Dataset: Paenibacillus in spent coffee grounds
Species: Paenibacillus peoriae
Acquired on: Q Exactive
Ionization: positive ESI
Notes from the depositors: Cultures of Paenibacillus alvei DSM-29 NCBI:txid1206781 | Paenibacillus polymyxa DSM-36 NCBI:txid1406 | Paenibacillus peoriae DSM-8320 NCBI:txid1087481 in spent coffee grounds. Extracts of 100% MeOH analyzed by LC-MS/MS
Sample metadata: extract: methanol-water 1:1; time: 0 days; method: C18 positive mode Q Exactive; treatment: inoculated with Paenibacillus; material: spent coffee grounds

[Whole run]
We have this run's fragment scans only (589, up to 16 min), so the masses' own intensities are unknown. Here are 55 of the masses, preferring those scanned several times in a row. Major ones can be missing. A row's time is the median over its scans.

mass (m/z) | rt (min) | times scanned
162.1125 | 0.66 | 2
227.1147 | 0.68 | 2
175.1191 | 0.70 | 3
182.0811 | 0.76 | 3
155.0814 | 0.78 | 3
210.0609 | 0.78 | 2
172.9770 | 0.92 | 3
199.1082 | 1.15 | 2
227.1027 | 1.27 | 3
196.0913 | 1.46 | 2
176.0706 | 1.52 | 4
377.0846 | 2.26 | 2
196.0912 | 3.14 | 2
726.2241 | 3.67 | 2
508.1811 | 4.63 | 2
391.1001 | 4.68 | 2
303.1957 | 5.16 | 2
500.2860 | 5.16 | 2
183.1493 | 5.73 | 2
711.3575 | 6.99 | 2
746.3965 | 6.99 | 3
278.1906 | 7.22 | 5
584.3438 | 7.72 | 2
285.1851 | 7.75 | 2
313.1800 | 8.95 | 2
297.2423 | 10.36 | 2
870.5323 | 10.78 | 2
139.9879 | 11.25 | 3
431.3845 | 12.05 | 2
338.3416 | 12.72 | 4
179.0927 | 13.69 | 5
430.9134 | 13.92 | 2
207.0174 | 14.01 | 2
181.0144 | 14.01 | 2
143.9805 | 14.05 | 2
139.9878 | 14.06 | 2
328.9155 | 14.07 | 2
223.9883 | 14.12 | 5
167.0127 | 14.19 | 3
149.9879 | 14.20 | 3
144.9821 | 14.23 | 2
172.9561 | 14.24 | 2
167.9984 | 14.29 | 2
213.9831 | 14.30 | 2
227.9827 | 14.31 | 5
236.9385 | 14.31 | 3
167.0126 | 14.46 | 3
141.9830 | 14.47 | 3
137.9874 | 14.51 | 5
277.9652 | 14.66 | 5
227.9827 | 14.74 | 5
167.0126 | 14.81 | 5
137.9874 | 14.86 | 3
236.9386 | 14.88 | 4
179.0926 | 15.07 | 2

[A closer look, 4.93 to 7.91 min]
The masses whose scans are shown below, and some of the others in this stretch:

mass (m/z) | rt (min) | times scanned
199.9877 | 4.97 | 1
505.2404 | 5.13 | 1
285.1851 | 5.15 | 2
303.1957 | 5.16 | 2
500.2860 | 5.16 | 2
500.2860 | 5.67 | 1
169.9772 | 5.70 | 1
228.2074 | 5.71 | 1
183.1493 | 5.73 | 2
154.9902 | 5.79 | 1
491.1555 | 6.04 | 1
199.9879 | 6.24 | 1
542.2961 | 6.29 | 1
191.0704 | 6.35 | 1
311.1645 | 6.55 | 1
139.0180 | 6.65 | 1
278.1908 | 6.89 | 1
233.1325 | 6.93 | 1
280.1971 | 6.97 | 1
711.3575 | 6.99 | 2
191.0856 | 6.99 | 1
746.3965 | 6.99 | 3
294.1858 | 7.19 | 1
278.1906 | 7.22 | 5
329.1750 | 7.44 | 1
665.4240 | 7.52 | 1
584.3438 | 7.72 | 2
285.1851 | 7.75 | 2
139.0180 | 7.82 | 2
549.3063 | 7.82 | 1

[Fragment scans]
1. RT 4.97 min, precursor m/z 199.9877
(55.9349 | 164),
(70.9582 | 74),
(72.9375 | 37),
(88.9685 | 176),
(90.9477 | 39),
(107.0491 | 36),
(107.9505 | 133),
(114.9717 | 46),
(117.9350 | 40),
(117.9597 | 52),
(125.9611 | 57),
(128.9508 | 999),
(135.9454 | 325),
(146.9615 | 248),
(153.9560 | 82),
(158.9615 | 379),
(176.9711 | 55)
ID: Likely inorganic or metal-containing ion.

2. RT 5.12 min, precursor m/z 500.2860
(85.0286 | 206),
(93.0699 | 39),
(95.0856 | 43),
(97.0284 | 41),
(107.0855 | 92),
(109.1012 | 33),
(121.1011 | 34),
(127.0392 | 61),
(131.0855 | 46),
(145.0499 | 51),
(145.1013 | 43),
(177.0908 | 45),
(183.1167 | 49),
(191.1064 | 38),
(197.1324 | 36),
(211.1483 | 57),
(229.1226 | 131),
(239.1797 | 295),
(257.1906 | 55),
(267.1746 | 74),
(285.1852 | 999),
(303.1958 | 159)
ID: Likely formula C25H38O9 ([M+NH4]+, ion C25H42NO9+). Some main peaks are unassigned, so the spectrum may be mixed.

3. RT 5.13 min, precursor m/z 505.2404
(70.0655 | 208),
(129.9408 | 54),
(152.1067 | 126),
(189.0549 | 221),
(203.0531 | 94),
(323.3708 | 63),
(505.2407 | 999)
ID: Elutes with scan 2, and the two masses fit one molecule, C25H38O9, as [M+NH4]+ there and [M+Na]+ here. Without that clue: Formula candidates: C23H41N2O6S2+, score 0.19.

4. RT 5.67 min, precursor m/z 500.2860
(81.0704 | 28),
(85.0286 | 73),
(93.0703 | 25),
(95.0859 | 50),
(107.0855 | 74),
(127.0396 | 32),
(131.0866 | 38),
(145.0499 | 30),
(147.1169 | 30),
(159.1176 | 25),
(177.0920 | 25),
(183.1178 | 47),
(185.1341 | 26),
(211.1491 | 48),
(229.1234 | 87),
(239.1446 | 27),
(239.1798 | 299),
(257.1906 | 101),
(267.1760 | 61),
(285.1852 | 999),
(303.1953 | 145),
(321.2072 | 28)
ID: Likely formula C25H38O9 ([M+NH4]+, ion C25H42NO9+). Some main peaks are unassigned, so the spectrum may be mixed.

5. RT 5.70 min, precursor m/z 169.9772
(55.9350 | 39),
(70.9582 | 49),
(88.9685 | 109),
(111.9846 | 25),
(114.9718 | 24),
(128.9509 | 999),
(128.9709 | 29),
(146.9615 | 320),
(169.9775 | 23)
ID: Likely inorganic or metal-containing ion.

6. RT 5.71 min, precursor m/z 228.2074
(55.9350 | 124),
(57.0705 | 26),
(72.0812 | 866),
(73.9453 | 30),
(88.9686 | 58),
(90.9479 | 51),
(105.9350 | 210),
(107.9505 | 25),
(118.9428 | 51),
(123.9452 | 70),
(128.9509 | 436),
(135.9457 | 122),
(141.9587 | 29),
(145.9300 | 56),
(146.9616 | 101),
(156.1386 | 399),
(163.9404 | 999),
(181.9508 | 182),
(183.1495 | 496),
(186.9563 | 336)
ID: Best ion formula, uncertain: C12H26N3O+. This spectrum alone may not be enough to confirm it. Some main peaks are unassigned, so the spectrum may be mixed.

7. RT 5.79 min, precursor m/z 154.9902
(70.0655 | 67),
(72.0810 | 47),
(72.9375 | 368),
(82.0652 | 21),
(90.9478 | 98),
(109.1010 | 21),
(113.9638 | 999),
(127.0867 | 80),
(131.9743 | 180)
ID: Likely inorganic or metal-containing ion.

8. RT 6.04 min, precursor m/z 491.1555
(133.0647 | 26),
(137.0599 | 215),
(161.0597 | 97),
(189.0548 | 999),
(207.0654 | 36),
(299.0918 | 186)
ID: Best ion formula, uncertain: C24H27O11+.
Fragment ions: 299.0918 C17H15O5+; 189.0548 C11H9O3+; 161.0597 C10H9O2+; 137.0599 C8H9O2+

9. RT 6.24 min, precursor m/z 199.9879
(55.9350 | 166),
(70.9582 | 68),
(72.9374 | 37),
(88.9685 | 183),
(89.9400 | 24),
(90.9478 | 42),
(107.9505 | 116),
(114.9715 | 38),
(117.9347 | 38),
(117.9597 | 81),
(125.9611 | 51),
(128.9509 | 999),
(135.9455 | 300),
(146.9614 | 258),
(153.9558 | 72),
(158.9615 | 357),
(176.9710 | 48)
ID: Likely inorganic or metal-containing ion.

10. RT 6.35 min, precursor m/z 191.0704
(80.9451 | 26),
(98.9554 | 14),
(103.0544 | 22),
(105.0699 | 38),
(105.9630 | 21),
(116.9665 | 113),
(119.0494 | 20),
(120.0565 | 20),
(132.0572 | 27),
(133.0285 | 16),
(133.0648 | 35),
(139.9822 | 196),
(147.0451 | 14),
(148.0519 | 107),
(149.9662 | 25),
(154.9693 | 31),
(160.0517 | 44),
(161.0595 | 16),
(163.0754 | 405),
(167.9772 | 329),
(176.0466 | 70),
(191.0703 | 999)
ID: C11H12O4, seen as [M+H-H2O]+; assigned to 3,4-Dimethoxycinnamic acid, COc1ccc(C=CC(=O)O)cc1OC.

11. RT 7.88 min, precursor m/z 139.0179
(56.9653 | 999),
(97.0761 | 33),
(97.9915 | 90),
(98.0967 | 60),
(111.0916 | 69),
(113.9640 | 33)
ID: No confident match or formula.

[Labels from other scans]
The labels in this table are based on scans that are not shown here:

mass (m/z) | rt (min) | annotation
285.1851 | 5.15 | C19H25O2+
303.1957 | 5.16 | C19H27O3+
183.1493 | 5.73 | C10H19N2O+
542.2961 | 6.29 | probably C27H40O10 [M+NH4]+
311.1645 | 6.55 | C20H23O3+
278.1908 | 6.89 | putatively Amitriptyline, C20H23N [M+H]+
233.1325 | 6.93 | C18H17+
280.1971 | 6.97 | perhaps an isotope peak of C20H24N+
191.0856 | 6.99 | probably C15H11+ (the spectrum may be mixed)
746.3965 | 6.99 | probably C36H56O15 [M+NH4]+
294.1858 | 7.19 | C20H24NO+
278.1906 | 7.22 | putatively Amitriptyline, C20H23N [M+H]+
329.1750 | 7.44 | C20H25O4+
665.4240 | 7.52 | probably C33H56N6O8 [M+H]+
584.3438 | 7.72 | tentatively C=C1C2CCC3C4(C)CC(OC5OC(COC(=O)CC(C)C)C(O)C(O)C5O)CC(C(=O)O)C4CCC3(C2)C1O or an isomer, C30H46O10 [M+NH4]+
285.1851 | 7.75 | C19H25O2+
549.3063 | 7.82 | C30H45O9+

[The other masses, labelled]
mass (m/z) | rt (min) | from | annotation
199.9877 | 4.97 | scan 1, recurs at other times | probably an inorganic or metal-containing ion (perhaps background, or a peak's tail)
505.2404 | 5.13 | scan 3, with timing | probably [M+Na]+ of the molecule that gives 500.2860 (C25H38O9)
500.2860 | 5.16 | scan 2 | probably C25H38O9 [M+NH4]+ (the spectrum may be mixed)
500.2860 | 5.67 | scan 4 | probably C25H38O9 [M+NH4]+ (the spectrum may be mixed)
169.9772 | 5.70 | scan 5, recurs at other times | probably an inorganic or metal-containing ion (perhaps background, or a peak's tail)
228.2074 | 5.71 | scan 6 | tentatively C12H26N3O+ (the spectrum may be mixed)
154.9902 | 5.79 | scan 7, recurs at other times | probably an inorganic or metal-containing ion (perhaps background, or a peak's tail)
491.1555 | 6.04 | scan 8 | tentatively C24H27O11+
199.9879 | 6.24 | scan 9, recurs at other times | probably an inorganic or metal-containing ion (perhaps background, or a peak's tail)
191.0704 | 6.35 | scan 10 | likely 3,4-Dimethoxycinnamic acid, C11H12O4 [M+H-H2O]+
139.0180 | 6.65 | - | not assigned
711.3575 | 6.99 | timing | probably [M+H-H2O]+ of the molecule that gives 746.3965 (C36H56O15)
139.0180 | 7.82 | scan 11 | not assigned

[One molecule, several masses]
- At 5.16 min, 2 masses probably come from one molecule, C25H38O9: 500.2860 [M+NH4]+ and 505.2404 [M+Na]+.
- At 6.99 min, 2 masses probably come from one molecule, C36H56O15: 746.3965 [M+NH4]+ and 711.3575 [M+H-H2O]+.